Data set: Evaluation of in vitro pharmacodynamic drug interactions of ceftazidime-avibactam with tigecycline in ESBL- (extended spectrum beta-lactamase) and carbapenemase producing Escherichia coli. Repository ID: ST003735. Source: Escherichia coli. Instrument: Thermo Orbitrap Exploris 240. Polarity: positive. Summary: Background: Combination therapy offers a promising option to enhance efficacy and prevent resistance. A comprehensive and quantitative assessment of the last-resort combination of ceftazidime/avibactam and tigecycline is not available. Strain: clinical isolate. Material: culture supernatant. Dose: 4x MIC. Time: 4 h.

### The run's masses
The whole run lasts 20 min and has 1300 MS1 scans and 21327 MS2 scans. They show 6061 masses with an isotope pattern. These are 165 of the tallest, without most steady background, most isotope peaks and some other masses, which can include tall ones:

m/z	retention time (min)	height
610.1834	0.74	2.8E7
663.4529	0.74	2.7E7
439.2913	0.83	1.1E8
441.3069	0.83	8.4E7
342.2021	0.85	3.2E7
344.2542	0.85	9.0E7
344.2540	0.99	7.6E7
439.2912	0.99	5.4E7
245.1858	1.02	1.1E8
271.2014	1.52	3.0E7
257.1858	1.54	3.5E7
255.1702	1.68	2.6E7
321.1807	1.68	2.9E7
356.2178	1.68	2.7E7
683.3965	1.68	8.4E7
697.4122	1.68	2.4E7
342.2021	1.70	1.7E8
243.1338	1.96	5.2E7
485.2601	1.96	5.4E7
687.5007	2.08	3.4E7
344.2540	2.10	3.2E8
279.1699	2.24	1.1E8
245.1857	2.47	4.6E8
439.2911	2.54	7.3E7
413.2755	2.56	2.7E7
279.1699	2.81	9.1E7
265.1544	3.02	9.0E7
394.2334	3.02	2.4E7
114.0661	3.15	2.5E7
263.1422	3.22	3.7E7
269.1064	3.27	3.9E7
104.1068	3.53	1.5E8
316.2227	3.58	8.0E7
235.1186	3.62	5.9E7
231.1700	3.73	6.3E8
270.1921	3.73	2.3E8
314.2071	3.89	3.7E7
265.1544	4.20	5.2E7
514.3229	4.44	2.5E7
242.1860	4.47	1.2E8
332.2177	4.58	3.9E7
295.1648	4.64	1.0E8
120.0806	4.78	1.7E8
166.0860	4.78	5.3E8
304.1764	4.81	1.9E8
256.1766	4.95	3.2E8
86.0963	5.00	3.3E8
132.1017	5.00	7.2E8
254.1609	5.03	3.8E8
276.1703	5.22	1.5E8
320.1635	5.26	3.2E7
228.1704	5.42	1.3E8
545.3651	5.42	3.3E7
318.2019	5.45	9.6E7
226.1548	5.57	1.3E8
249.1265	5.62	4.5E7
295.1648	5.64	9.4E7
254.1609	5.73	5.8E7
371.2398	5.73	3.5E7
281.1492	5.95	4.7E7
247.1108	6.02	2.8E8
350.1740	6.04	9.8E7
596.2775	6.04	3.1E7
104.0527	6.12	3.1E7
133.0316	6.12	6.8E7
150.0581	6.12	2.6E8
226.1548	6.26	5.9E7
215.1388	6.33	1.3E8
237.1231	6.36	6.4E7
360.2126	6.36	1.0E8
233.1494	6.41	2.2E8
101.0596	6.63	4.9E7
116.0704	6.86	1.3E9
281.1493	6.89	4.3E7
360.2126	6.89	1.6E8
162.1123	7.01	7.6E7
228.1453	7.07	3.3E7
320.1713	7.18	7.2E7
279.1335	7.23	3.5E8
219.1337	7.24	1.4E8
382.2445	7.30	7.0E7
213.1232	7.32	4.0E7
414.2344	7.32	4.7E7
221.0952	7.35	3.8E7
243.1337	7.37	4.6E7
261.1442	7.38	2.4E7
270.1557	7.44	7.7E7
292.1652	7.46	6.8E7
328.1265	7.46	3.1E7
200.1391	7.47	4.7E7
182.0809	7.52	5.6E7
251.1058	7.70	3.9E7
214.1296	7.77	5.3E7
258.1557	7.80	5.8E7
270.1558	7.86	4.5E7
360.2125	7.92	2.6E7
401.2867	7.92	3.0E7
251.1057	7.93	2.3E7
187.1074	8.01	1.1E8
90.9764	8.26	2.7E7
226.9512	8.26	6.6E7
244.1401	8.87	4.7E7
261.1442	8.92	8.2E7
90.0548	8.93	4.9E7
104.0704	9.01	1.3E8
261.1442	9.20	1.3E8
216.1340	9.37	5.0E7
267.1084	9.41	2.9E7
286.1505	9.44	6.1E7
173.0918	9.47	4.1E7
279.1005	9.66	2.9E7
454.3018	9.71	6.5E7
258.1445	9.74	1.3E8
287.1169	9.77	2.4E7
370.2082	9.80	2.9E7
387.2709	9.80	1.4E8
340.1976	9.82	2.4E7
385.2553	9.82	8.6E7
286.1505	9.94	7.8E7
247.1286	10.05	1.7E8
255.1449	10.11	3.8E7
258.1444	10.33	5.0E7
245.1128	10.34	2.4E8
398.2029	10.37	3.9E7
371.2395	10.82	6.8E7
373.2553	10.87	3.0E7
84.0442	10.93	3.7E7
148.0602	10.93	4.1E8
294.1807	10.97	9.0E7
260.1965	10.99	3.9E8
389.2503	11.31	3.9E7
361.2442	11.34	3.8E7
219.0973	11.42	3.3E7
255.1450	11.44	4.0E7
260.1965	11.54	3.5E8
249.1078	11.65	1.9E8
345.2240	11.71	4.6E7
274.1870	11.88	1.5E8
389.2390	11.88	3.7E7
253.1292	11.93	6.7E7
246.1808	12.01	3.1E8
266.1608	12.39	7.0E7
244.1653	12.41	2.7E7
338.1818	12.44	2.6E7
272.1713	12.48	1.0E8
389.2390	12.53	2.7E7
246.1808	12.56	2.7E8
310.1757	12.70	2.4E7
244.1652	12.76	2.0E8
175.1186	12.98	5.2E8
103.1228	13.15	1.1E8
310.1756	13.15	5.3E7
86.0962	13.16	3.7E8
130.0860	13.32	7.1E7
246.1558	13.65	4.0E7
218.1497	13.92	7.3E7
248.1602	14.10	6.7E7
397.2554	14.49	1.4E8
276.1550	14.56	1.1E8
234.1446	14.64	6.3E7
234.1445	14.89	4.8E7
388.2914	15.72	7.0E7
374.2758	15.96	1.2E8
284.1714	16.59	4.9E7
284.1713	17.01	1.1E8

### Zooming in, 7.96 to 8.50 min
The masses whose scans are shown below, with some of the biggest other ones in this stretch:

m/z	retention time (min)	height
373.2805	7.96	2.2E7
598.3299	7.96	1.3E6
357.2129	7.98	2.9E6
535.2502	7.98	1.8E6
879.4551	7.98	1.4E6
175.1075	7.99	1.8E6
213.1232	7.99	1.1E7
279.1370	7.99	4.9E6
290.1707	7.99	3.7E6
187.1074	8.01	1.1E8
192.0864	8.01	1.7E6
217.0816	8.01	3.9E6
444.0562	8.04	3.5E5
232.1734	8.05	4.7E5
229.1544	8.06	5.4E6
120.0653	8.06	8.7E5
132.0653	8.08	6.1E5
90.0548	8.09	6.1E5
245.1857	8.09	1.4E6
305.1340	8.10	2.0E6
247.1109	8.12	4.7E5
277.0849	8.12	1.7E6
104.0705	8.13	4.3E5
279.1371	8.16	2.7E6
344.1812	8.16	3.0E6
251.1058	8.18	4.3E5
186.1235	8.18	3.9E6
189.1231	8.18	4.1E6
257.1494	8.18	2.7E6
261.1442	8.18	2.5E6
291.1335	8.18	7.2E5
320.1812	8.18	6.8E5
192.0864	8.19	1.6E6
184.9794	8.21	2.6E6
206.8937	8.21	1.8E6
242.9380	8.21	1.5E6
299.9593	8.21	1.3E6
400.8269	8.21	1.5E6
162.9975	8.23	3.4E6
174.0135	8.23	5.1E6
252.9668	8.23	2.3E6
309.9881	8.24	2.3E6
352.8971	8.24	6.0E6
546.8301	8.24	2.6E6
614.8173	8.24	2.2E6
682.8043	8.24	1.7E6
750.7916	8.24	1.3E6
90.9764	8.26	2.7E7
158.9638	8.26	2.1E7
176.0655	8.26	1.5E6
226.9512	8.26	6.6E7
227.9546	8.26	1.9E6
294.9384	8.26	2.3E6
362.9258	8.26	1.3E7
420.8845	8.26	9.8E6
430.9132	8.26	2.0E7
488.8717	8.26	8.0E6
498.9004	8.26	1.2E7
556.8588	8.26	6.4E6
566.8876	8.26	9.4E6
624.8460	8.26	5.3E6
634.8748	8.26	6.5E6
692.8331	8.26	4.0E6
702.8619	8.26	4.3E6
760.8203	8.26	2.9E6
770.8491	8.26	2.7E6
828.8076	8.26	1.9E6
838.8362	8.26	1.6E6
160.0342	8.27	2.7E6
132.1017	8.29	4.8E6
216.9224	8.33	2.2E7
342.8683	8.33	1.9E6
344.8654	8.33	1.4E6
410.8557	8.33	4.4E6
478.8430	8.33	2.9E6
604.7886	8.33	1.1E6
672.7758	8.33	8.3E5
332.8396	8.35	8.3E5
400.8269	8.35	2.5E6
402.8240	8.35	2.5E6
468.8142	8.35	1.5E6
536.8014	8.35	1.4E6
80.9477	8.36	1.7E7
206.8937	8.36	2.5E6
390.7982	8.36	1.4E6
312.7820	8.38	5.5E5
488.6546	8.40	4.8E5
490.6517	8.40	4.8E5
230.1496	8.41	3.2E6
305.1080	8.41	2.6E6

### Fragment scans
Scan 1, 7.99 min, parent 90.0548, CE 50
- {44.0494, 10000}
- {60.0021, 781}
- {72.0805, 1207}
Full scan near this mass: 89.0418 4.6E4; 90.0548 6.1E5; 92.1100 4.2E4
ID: Likely formula C3H7NO2 ([M+H]+, ion C3H8NO2+).
Peak formulas, by exact mass:
  44.0494 C2H6N+
Structure candidates for C3H7NO2 [M+H]+, most likely first:
  Alanine, CC(N)C(=O)O, p=0.34
  Sarcosine, CNCC(=O)O, p=0.04
  beta-Alanine, NCCC(=O)O, p=0.03
  other, p=0.59

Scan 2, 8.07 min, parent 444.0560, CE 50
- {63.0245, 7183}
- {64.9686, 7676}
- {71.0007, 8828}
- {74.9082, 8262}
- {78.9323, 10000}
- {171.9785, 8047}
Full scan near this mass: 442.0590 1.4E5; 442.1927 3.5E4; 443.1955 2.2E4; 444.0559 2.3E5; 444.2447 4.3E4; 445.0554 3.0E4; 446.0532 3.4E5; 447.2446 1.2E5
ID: Reads as inorganic or metal-containing ion.

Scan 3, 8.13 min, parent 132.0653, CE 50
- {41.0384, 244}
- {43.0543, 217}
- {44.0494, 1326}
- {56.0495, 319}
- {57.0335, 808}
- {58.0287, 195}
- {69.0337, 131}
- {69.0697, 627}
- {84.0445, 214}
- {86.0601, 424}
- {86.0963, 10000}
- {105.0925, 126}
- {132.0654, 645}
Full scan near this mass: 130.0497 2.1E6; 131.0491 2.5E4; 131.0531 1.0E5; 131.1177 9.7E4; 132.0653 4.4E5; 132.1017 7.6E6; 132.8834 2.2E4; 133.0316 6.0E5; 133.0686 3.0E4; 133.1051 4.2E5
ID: Ion formula C5H10NO3+; adduct and structure open. Much of the strong signal is not assigned to this ion. The spectrum may be mixed.

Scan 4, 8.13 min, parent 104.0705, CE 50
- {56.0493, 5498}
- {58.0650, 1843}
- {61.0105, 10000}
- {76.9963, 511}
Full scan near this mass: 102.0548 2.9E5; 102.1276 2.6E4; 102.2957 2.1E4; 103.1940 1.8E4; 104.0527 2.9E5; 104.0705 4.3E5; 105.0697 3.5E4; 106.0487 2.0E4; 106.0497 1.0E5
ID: Ion formula C4H10NO2+; adduct and structure open. This scan alone may not settle the call. Much of the strong signal is not assigned to this ion.

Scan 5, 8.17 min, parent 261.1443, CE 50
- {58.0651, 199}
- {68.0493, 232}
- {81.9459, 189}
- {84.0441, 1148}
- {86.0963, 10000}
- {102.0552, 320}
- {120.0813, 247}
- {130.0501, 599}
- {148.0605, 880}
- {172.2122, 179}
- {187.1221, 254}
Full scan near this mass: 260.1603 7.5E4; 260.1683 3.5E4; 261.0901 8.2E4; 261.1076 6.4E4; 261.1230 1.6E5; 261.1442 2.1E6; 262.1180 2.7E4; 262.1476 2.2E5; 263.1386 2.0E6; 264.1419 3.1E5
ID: Likely Leu-Glu, CC(C)CC(N)C(=O)NC(CCC(=O)O)C(=O)O or a close isomer (C11H20N2O5, [M+H]+). Class: Carboxylic acids and derivatives.
Peak formulas, by exact mass:
  148.0605 C5H10NO4+
  130.0501 C5H8NO3+
  86.0963 C5H12N+
  84.0441 C4H6NO+

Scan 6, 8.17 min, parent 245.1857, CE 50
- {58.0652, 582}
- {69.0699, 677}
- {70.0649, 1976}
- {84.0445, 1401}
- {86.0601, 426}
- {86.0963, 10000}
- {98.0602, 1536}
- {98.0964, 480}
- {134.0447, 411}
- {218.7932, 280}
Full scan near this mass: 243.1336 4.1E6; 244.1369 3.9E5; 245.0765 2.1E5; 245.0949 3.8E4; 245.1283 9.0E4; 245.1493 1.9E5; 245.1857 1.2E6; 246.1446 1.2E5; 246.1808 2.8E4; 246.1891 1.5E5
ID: Tentatively H-Leu-Ile-OH, CCC(C)C(NC(=O)C(N)CC(C)C)C(=O)O or a related isomer (C12H24N2O3, [M+H]+). Class: Carboxylic acids and derivatives.
Peak formulas, by exact mass:
  98.0964 C6H12N+
  98.0602 C5H8NO+
  86.0963 C5H12N+
  86.0601 C4H8NO+
  84.0445 C4H6NO+
  70.0649 C4H8N+
  69.0699 C5H9+
  58.0652 C3H8N+

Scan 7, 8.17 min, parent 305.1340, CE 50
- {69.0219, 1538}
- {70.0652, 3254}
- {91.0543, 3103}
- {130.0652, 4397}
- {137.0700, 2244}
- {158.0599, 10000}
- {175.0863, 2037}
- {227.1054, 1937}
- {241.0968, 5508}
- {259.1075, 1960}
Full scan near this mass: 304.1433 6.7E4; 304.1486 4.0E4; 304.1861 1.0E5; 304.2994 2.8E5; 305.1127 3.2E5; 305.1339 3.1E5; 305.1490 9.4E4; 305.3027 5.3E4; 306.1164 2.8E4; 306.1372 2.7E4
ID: Likely Deoxyfructosazine, OCC(O)C(O)Cc1cnc(C(O)C(O)C(O)CO)cn1 or a close isomer (C12H20N2O7, [M+H]+). Class: Diazines. This scan alone may not settle the call. The spectrum may be mixed.
Peak formulas, by exact mass:
  175.0863 C10H11N2O+
  158.0599 C10H8NO+
  137.0700 C7H9N2O+
  130.0652 C9H8N+
  91.0543 C7H7+
  70.0652 C4H8N+
Structure candidates for C12H20N2O7 [M+H]+, most likely first:
  Deoxyfructosazine, OCC(O)C(O)Cc1cnc(C(O)C(O)C(O)CO)cn1, p=0.27
  OCC(O)C(O)Cc1cncc(C(O)C(O)C(O)CO)n1, p=0.10
  other, p=0.63

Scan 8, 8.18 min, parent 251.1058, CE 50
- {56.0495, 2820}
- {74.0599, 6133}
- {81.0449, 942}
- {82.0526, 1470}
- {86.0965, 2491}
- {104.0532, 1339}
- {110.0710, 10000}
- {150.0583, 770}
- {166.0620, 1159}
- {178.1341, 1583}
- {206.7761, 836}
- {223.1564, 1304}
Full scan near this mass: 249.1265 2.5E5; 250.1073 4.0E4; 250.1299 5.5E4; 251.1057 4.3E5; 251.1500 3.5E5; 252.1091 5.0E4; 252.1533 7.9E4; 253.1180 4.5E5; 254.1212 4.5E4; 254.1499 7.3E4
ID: Tentative composition C9H19N2O4S+. Class: Carboxylic acids and derivatives.
Peak formulas, by exact mass:
  150.0583 C5H12NO2S+
  104.0532 C4H10NS+
  86.0965 C5H12N+
  81.0449 C4H5N2+
  74.0599 C3H8NO+
  56.0495 C3H6N+

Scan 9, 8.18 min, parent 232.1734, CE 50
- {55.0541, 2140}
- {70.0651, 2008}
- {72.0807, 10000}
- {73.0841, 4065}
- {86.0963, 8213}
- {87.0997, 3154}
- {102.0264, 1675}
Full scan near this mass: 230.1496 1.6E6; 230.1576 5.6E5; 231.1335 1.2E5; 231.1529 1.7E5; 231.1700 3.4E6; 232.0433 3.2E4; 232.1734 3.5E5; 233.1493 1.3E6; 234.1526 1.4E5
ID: Tentatively ValylIsoleucine, CCC(C)C(NC(=O)C(N)C(C)C)C(=O)O or a related isomer (C11H22N2O3, [M+H]+). Class: Carboxylic acids and derivatives. What was isolated is the M+1 isotope of that ion.

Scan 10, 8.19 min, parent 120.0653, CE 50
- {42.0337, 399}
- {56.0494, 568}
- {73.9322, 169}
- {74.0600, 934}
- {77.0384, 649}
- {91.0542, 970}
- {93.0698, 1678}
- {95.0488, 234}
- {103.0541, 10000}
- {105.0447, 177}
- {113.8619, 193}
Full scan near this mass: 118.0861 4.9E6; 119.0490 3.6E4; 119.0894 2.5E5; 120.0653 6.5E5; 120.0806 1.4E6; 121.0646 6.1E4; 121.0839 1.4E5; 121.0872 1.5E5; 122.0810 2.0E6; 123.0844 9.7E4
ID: Ion formula C4H10NO3+; adduct and structure open. The spectrum may be mixed.

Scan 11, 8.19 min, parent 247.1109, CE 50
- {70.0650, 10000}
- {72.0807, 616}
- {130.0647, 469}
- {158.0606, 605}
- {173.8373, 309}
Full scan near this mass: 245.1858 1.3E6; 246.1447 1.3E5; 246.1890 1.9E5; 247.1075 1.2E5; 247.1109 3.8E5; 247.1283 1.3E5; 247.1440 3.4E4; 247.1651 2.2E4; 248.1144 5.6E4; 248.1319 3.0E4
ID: Likely Methionylproline, CSCCC(N)C(=O)N1CCCC1C(=O)O or a close isomer (C10H18N2O3S, [M+H]+). Class: Carboxylic acids and derivatives.
Peak formulas, by exact mass:
  130.0647 C9H8N+
  72.0807 C4H10N+
  70.0650 C4H8N+

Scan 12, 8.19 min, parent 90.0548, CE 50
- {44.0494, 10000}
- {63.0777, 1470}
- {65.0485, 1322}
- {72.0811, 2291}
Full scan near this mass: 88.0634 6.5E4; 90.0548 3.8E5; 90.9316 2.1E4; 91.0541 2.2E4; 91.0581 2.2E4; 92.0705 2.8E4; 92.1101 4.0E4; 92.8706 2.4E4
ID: Likely formula C3H7NO2 ([M+H]+, ion C3H8NO2+).
Peak formulas, by exact mass:
  44.0494 C2H6N+
Structure candidates for C3H7NO2 [M+H]+, most likely first:
  Sarcosine, CNCC(=O)O, p=0.34
  beta-Alanine, NCCC(=O)O, p=0.04
  other, p=0.62

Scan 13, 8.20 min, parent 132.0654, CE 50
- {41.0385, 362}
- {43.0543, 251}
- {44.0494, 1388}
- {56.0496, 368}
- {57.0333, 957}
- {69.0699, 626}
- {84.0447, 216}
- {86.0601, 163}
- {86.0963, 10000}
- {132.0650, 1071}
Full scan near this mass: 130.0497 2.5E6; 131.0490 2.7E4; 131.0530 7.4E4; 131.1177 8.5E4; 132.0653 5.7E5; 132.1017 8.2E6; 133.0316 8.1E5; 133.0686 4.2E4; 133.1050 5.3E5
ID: Ion formula C5H10NO3+; adduct and structure open. Much of the strong signal is not assigned to this ion. The spectrum may be mixed.

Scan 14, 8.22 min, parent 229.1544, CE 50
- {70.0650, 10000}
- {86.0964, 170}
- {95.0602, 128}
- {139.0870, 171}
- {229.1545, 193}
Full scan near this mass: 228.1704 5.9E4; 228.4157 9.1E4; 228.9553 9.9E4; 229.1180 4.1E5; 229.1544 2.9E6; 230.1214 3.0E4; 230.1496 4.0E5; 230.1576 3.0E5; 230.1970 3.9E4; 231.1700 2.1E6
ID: Tentatively Pro-ile, CCC(C)C(NC(=O)C1CCCN1)C(=O)O or a related isomer (C11H20N2O3, [M+H]+). Class: Carboxylic acids and derivatives.
Peak formulas, by exact mass:
  229.1545 precursor
  70.0650 C4H8N+
Structure candidates for C11H20N2O3 [M+H]+, most likely first:
  Pro-ile, CCC(C)C(NC(=O)C1CCCN1)C(=O)O, p=0.42
  other, p=0.58

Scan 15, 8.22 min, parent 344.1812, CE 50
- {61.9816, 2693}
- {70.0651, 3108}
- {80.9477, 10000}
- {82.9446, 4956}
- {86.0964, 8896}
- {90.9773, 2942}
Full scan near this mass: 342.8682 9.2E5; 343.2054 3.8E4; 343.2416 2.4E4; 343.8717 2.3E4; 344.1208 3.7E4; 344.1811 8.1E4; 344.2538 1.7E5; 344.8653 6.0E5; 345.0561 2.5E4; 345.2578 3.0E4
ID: Ion formula C15H26N3O6+; adduct and structure open. This scan alone may not settle the call. Much of the strong signal is not assigned to this ion. The spectrum may be mixed.

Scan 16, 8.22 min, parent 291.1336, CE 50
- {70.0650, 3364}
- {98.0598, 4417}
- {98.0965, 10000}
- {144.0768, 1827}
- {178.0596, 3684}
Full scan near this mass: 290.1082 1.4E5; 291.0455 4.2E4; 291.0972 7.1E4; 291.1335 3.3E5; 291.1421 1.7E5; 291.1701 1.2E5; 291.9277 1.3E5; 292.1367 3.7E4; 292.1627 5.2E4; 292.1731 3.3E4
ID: Tentative composition C15H19N2O4+. The spectrum may be mixed.
Peak formulas, by exact mass:
  98.0965 C6H12N+
  98.0598 C5H8NO+
  70.0650 C4H8N+

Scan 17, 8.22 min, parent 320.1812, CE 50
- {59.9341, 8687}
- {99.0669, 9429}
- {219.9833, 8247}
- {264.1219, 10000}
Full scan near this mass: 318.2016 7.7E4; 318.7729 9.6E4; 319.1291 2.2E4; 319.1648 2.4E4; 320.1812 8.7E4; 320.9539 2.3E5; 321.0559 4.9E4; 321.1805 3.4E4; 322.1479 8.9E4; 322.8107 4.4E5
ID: Ion formula C13H26N3O6+; adduct and structure open. This scan alone may not settle the call. Much of the strong signal is not assigned to this ion.

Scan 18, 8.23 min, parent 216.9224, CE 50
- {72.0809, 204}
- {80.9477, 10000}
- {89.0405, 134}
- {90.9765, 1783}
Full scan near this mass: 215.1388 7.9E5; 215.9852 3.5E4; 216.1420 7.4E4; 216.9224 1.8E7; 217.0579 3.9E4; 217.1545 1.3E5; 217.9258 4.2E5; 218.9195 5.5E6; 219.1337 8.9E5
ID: Probably not a sample metabolite as such: salt cluster ion, C2H2O4ClNa4+.

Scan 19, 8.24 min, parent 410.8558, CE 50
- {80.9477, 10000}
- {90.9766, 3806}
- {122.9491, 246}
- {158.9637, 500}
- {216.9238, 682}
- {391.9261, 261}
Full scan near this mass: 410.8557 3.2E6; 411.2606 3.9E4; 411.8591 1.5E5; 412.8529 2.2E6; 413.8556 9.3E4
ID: Reads as inorganic or metal-containing ion.

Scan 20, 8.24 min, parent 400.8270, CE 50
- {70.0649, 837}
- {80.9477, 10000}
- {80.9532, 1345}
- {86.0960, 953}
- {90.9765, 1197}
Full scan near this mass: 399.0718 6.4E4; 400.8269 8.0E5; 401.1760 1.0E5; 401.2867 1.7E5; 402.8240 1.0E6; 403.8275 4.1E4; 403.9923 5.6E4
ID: Reads as inorganic or metal-containing ion.

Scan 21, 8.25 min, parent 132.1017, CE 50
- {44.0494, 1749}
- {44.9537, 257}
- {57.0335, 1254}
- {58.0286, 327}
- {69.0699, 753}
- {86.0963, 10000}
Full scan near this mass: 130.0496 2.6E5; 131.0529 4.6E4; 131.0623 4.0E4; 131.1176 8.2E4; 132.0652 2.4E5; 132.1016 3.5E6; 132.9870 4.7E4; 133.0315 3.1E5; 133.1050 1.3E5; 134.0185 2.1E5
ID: Likely Leucine, CC(C)CC(N)C(=O)O or a close isomer (C6H13NO2, [M+H]+). Class: Carboxylic acids and derivatives.
Peak formulas, by exact mass:
  86.0963 C5H12N+
  69.0699 C5H9+
  57.0335 C3H5O+
  44.0494 C2H6N+

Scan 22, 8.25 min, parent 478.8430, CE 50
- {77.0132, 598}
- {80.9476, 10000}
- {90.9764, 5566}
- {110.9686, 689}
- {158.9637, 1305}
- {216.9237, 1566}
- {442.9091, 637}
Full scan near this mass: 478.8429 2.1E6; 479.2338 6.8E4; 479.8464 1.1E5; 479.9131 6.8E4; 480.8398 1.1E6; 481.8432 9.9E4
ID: Reads as inorganic or metal-containing ion.

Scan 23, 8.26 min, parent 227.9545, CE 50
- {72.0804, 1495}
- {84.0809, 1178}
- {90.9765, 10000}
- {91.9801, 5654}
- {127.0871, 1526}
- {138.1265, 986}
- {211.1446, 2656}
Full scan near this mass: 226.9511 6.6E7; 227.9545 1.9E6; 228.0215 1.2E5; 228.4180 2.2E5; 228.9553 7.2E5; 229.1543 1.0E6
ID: Not annotated.

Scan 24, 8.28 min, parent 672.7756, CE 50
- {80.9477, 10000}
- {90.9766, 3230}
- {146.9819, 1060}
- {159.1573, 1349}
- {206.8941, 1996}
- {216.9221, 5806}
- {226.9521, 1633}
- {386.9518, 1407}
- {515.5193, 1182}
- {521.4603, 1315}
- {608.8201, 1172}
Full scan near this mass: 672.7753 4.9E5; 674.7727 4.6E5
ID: Reads as inorganic or metal-containing ion.

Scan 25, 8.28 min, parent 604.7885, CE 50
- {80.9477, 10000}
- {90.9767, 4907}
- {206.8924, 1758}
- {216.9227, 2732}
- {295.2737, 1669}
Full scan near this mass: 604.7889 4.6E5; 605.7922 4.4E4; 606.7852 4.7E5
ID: Reads as inorganic or metal-containing ion.

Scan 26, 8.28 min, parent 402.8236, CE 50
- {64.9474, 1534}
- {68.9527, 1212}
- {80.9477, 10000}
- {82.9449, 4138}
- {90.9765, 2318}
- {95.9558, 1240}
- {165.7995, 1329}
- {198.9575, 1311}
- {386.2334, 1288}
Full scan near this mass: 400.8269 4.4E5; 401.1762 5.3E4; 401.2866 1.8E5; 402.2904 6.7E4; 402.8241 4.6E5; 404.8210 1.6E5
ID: Reads as inorganic or metal-containing ion. This scan alone may not settle the call.

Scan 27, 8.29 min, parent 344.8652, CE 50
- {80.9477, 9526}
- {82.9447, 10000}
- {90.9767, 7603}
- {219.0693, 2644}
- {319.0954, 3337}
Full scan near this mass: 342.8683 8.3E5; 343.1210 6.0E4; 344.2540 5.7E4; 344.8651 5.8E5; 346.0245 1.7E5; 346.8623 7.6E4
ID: Reads as inorganic or metal-containing ion.

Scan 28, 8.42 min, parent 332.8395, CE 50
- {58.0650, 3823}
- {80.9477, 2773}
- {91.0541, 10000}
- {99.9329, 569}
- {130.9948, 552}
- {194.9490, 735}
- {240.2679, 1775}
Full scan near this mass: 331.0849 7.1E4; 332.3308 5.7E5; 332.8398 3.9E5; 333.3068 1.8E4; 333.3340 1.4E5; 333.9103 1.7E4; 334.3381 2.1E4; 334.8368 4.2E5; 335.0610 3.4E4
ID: Low-mass fragments fit 91.0541 C7H7+, 58.0650 C3H8N+.

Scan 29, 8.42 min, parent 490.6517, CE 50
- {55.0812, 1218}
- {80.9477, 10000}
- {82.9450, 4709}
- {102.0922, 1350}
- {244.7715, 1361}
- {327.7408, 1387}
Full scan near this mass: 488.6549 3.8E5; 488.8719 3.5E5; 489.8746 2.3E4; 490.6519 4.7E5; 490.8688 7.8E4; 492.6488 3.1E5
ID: Reads as inorganic or metal-containing ion.

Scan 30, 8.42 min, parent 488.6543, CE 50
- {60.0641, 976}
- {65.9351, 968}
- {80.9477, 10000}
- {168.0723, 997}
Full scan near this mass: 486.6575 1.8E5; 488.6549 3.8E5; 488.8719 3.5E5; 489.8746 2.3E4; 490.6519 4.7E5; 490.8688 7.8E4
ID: Reads as inorganic or metal-containing ion.

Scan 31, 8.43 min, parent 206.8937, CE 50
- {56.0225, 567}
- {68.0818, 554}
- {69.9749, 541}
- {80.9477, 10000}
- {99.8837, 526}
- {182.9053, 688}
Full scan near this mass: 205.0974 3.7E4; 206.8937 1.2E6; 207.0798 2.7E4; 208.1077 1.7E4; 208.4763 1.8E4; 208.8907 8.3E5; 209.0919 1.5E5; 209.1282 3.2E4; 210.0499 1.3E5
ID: Reads as inorganic or metal-containing ion.

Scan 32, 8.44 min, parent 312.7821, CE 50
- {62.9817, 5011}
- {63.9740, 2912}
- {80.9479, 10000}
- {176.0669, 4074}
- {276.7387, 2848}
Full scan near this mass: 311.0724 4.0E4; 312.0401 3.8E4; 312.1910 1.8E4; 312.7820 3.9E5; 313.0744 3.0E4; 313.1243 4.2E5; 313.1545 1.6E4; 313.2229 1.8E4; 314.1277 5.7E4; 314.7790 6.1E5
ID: Reads as inorganic or metal-containing ion. The spectrum may be mixed.

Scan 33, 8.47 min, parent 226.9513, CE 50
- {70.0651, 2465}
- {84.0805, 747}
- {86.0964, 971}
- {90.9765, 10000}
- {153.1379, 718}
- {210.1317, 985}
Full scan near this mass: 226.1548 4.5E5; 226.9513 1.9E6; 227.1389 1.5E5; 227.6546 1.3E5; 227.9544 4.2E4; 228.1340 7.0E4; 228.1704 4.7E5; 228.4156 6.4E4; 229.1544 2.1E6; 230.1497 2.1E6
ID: Reads as salt cluster ion. This scan alone may not settle the call.

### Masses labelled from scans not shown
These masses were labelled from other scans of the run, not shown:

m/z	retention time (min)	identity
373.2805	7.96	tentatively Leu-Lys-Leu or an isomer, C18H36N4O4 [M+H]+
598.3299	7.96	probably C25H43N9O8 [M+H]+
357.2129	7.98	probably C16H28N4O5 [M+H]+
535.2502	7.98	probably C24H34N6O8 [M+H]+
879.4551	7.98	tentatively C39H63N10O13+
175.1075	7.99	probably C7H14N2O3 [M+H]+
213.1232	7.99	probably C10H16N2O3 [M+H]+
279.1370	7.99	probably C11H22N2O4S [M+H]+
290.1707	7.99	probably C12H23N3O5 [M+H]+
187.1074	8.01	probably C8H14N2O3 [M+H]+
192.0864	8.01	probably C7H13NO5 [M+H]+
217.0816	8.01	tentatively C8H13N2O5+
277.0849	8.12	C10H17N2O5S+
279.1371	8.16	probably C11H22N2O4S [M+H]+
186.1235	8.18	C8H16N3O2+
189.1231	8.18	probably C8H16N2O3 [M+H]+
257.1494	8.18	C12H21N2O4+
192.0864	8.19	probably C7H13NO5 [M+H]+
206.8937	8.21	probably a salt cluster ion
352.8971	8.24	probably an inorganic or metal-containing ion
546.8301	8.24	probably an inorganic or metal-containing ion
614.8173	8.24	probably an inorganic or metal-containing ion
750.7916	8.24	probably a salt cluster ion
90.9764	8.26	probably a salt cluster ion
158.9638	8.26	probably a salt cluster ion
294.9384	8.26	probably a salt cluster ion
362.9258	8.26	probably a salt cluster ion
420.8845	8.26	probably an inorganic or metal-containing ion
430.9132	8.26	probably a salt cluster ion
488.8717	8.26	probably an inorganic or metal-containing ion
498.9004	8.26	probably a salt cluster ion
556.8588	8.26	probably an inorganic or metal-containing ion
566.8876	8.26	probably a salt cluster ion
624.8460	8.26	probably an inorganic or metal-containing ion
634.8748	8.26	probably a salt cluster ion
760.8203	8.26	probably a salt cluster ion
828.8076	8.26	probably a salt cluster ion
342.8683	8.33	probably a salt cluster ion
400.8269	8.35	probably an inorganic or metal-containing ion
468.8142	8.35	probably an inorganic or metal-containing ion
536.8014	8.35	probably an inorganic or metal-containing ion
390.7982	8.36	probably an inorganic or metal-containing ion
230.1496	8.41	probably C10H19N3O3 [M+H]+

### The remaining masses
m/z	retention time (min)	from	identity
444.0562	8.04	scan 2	probably an inorganic or metal-containing ion
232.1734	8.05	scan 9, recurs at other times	perhaps an isotope peak of C11H23N2O3+ (perhaps background, or a peak's tail)
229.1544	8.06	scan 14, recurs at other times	tentatively Pro-ile or an isomer, C11H20N2O3 [M+H]+ (perhaps background, or a peak's tail)
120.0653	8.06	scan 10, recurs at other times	probably C4H10NO3+ (the spectrum may be mixed) (perhaps background, or a peak's tail)
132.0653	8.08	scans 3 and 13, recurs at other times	probably C5H10NO3+ (the spectrum may be mixed) (perhaps background, or a peak's tail)
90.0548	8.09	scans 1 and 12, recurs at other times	probably C3H7NO2 [M+H]+ (perhaps background, or a peak's tail)
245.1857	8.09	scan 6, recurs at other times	tentatively H-Leu-Ile-OH or an isomer, C12H24N2O3 [M+H]+ (perhaps background, or a peak's tail)
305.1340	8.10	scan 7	likely Deoxyfructosazine or an isomer, C12H20N2O7 [M+H]+ (the spectrum may be mixed)
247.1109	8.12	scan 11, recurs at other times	likely Methionylproline or an isomer, C10H18N2O3S [M+H]+ (perhaps background, or a peak's tail)
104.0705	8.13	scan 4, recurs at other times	probably C4H10NO2+ (the spectrum may be mixed) (perhaps background, or a peak's tail)
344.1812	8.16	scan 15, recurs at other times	probably C15H26N3O6+ (the spectrum may be mixed) (perhaps background, or a peak's tail)
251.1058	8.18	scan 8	tentatively C9H19N2O4S+
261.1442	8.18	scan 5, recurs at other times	likely Leu-Glu or an isomer, C11H20N2O5 [M+H]+ (perhaps background, or a peak's tail)
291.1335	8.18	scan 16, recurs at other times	tentatively C15H19N2O4+ (the spectrum may be mixed) (perhaps background, or a peak's tail)
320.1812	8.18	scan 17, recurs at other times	probably C13H26N3O6+ (the spectrum may be mixed) (perhaps background, or a peak's tail)
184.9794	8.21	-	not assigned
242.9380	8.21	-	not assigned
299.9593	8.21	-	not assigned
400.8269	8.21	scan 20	probably an inorganic or metal-containing ion
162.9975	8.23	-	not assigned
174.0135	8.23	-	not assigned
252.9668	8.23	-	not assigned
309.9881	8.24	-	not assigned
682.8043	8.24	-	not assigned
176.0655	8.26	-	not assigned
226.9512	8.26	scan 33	probably a salt cluster ion
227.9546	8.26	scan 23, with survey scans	probably an isotope peak of 226.9512
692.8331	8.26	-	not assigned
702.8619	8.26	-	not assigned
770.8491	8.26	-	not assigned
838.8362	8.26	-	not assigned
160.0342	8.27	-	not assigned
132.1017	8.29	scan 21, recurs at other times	likely Leucine or an isomer, C6H13NO2 [M+H]+ (perhaps background, or a peak's tail)
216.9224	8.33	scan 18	probably a salt cluster ion
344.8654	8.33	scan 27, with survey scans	probably an isotope peak of 342.8683
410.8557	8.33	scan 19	probably an inorganic or metal-containing ion
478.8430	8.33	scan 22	probably an inorganic or metal-containing ion
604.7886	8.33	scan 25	probably an inorganic or metal-containing ion
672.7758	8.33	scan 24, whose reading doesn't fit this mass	not assigned
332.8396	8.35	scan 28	not assigned
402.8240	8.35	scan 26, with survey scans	probably an isotope peak of 400.8269
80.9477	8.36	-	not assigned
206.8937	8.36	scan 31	probably an inorganic or metal-containing ion
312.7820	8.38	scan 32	probably an inorganic or metal-containing ion
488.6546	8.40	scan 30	probably an inorganic or metal-containing ion
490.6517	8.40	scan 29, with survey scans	probably an isotope peak of 488.6546
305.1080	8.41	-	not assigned